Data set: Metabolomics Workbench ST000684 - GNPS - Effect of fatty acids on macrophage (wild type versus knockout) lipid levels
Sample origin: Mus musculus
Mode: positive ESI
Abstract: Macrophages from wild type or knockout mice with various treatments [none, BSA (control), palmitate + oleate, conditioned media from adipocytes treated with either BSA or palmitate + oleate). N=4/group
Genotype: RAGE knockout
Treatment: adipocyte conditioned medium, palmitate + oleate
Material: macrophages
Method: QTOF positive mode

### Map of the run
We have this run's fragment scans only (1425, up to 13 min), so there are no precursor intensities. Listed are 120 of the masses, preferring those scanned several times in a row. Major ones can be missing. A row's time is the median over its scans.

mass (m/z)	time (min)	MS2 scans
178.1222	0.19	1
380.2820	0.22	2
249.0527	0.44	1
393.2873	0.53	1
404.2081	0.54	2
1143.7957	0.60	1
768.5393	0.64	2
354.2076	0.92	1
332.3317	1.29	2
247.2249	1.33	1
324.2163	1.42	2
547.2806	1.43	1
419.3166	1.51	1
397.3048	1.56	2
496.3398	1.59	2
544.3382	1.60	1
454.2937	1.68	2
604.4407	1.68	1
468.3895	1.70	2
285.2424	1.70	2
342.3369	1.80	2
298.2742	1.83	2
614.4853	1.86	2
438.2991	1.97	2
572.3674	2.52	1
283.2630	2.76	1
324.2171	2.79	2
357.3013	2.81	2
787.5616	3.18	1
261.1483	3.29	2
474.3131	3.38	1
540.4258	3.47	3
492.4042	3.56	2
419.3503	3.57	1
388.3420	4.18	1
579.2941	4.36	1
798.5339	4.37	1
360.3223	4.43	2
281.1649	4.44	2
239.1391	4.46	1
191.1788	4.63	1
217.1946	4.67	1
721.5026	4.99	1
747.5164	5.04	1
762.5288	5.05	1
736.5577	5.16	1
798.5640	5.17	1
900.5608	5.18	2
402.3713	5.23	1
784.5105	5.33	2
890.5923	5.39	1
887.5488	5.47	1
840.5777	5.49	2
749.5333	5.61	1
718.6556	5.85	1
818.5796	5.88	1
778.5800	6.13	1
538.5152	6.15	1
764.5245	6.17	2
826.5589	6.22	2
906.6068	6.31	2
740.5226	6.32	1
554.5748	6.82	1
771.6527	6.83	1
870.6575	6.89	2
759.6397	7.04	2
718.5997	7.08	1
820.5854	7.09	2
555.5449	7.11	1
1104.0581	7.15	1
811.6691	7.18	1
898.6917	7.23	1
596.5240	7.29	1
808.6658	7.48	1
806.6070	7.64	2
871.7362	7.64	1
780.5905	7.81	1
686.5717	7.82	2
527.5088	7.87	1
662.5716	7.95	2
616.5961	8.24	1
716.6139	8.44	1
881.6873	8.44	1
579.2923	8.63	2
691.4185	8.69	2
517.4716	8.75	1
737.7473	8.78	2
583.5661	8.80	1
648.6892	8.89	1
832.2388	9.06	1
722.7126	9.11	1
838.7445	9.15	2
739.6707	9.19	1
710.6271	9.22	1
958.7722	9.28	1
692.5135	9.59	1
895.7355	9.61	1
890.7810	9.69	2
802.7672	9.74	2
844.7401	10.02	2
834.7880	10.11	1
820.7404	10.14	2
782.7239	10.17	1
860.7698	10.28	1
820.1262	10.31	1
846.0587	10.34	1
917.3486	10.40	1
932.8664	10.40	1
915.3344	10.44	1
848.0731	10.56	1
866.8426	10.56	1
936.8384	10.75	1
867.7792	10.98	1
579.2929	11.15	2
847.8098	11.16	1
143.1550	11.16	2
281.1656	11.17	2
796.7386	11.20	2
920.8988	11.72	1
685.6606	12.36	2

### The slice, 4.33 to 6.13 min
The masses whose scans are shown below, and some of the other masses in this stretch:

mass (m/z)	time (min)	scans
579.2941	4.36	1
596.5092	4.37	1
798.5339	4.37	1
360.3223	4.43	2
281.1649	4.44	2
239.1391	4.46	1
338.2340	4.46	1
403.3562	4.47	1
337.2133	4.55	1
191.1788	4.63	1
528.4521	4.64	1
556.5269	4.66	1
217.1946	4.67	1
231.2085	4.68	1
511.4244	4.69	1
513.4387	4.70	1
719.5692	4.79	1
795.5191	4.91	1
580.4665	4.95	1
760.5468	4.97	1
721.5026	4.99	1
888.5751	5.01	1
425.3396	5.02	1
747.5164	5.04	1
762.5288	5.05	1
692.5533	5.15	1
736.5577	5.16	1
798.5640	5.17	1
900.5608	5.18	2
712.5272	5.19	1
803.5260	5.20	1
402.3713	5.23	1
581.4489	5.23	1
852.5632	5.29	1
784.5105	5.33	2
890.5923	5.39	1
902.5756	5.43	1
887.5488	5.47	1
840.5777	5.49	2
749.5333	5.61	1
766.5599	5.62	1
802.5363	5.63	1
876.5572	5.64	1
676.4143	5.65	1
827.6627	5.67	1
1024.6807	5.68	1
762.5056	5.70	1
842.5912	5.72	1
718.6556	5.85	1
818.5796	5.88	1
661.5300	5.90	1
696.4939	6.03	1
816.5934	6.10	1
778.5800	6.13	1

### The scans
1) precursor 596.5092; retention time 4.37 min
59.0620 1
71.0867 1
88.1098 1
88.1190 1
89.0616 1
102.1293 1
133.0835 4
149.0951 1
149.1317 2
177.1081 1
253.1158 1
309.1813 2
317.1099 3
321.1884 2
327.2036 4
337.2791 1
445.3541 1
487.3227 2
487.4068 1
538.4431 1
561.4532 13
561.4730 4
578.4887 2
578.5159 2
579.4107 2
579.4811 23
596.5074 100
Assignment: Best ion formula, uncertain: C32H70NO8+.

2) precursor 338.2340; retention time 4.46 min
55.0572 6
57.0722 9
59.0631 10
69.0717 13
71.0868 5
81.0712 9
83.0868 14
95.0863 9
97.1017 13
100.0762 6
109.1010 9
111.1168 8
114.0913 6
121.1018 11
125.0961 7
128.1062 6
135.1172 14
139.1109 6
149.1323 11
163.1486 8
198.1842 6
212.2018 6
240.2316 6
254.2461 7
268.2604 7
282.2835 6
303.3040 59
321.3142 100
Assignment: Low-mass fragments fit 163.1486 C12H19+, 149.1323 C11H17+, 135.1172 C10H15+, 125.0961 C8H13O+, 121.1018 C9H13+, 111.1168 C8H15+, 109.1010 C8H13+, 100.0762 C5H10NO+, 97.1017 C7H13+, 95.0863 C7H11+. No formula scored well. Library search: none.

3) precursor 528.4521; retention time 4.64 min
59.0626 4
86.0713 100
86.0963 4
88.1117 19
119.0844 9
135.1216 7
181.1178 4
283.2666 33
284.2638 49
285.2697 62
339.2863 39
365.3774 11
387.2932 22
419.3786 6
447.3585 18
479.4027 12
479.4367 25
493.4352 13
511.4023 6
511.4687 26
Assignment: Low-mass fragments fit 88.1117 C5H14N+, 86.0713 C3H8N3+. No formula scored well. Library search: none.

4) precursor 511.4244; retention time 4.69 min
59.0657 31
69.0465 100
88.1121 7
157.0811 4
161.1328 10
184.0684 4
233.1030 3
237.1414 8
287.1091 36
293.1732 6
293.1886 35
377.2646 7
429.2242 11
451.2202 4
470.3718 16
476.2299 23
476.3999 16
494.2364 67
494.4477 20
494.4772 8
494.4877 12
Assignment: Low-mass fragments fit 161.1328 C12H17+, 88.1121 C5H14N+. No formula scored well. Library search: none.

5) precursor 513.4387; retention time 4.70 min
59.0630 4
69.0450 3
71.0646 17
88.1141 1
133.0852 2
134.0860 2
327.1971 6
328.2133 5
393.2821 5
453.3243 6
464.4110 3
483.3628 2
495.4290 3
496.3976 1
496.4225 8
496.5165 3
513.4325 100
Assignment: Losses from the precursor: H2O to 495.4290. Low-mass fragments fit 69.0450 C3H5N2+. No formula scored well. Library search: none.

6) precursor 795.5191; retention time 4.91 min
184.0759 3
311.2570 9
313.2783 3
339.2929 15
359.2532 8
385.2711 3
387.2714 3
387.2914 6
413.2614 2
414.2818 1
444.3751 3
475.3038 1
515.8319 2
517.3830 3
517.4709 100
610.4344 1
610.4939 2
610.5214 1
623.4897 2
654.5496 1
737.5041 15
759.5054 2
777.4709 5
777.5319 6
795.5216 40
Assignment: Composition C44H76O10P+; not identified further. This scan alone may not settle the call.

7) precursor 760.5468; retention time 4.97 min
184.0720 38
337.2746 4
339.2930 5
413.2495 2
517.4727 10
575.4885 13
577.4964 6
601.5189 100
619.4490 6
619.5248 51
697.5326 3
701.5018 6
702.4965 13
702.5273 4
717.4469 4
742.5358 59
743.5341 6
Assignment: Losses from the precursor: H2O to 742.5358, C2H8NO4P to 619.5248. No formula scored well. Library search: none.

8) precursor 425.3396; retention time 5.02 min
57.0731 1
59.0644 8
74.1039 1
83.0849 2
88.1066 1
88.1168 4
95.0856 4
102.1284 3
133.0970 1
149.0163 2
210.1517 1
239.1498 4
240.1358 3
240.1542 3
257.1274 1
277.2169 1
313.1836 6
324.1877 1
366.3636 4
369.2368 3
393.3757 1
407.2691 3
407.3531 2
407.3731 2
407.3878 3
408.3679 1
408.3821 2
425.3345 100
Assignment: Low-mass fragments fit 133.0970 C5H13N2O2+, 102.1284 C6H16N+, 95.0856 C7H11+, 83.0849 C6H11+. No formula scored well. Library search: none.

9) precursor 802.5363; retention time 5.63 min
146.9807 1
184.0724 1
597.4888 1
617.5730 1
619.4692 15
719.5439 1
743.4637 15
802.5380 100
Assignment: Probably PC 36:5, C44H78NO8P, as [M+Na]+. Estimated probability 0.86.
Assigned peaks: 802.5380 precursor; 743.4637 C41H69NaO8P+ (loss of C3H9N); 597.4888 C39H65O4+

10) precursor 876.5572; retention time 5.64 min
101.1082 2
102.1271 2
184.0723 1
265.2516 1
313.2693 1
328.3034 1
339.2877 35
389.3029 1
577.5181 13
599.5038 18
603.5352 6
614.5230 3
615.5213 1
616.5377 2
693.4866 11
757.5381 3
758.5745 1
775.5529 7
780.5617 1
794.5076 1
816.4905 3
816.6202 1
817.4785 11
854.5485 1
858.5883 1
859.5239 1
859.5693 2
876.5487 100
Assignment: Likely formula C50H80NO8P ([M+Na]+, ion C50H80NNaO8P+). Estimated probability 0.81. Likely class: Glycerophospholipids. This scan alone may not settle the call.
Assigned peaks: 876.5487 precursor; 817.4785 C47H71NaO8P+ (loss of C3H9N); 816.4905 C47H72NNaO7P+ (loss of C3H8O); 102.1271 C6H16N+

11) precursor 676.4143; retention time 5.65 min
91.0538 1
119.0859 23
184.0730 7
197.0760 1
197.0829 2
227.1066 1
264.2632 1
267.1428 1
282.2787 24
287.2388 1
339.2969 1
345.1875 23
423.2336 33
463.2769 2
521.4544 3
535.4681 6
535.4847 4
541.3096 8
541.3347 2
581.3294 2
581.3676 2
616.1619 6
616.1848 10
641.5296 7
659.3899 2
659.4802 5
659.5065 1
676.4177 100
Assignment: Low-mass fragments fit 119.0859 C9H11+. Candidate ion formulas, none certain: C34H59N3NaO9+ 0.13. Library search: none.

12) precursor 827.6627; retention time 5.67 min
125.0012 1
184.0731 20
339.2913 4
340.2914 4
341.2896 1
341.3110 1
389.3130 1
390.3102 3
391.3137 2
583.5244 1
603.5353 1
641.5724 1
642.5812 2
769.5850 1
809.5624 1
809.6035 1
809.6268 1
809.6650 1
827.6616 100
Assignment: Best ion formula, uncertain: C47H92N2O7P+.
Assigned peaks: 827.6616 precursor; 642.5812 C42H76NO3+; 184.0731 C5H15NO4P+

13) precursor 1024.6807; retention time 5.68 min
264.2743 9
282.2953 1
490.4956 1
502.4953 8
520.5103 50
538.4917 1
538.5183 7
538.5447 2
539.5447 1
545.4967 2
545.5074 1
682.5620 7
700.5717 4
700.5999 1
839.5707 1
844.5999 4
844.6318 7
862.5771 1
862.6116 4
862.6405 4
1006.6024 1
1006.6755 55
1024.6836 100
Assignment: Best ion formula, uncertain: C52H98NO18+. This ion alone may not settle the call.

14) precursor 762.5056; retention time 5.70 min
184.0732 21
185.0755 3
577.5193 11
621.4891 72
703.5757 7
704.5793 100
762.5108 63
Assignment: Composition C43H73NO8P+; not identified further. Estimated probability 0.98.
Assigned peaks: 762.5108 precursor; 621.4891 C41H65O4+; 577.5193 C37H69O4+; 184.0732 C5H15NO4P+

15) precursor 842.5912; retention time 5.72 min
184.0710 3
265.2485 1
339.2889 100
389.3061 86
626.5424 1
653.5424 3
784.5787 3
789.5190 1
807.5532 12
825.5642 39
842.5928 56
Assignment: Best ion formula, uncertain: C46H85NO10P+.
Assigned peaks: 842.5928 precursor; 825.5642 C46H82O10P+ (loss of NH3); 807.5532 C46H80O9P+ (loss of H2O + NH3); 389.3061 C25H41O3+; 339.2889 C21H39O3+

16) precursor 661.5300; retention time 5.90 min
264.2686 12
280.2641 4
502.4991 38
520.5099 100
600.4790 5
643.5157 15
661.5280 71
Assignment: Probably PE-Cer 34:1;O2, C36H73N2O6P, as [M+H]+. Estimated probability 0.73.
Assigned peaks: 661.5280 precursor; 643.5157 C36H72N2O5P+ (loss of H2O); 520.5099 C34H66NO2+; 502.4991 C34H64NO+; 280.2641 C18H34NO+; 264.2686 C18H34N+

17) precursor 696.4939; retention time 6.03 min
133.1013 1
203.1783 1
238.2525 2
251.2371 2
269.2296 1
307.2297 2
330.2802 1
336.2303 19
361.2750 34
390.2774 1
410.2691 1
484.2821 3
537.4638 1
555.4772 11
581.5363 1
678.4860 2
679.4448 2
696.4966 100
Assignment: A weak lead: PE O-34:5, C39H70NO7P, [M+H]+. Estimated probability 0.54.
Assigned peaks: 696.4966 precursor; 678.4860 C39H69NO6P+ (loss of H2O); 555.4772 C37H63O3+; 484.2821 C25H43NO6P+; 361.2750 C23H37O3+; 336.2303 C16H35NO4P+; 251.2371 C17H31O+; 238.2525 C16H32N+

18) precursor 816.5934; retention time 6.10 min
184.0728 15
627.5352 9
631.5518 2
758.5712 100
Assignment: Composition C48H83NO7P+; not identified further. This scan alone may not settle the call. Some main peaks are unassigned, so the spectrum may be mixed.

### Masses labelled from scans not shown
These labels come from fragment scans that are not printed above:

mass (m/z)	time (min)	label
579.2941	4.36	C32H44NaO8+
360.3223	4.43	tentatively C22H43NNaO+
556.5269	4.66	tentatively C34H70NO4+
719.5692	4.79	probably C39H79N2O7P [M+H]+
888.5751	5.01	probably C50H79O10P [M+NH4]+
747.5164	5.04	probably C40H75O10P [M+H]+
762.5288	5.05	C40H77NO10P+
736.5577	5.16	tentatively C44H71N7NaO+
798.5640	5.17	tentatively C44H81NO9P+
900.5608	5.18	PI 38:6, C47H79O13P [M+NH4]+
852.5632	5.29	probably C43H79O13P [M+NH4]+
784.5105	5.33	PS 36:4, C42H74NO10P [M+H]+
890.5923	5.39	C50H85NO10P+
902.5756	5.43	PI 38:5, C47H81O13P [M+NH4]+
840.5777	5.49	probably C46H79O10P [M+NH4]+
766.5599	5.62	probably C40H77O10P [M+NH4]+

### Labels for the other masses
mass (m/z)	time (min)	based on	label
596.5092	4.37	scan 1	tentatively C32H70NO8+
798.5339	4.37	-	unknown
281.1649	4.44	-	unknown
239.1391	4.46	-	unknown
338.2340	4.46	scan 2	unknown
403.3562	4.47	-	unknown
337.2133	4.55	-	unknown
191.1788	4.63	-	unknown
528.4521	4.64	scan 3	unknown
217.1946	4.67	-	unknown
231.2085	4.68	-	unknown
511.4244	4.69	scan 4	unknown
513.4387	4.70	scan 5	unknown
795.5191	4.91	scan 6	probably C44H76O10P+
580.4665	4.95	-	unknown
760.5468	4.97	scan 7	unknown
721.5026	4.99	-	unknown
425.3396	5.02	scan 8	unknown
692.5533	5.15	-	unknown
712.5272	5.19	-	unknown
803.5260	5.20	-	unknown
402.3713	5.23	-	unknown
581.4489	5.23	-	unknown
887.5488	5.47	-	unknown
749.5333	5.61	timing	probably [M+H]+ of the molecule that gives 766.5599 (C40H77O10P)
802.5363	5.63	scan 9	likely PC 36:5, C44H78NO8P [M+Na]+
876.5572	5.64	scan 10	probably C50H80NO8P [M+Na]+
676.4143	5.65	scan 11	unknown
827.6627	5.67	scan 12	tentatively C47H92N2O7P+
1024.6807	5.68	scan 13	tentatively C52H98NO18+
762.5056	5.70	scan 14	C43H73NO8P+
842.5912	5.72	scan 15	tentatively C46H85NO10P+
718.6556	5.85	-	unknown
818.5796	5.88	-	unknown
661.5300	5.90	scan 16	likely PE-Cer 34:1;O2, C36H73N2O6P [M+H]+
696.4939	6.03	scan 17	tentatively PE O-34:5, C39H70NO7P [M+H]+
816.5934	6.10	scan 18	probably C48H83NO7P+ (the spectrum may be mixed)
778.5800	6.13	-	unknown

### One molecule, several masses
- At 5.62 min, 2 masses probably come from one molecule, C40H77O10P: 766.5599 [M+NH4]+ and 749.5333 [M+H]+.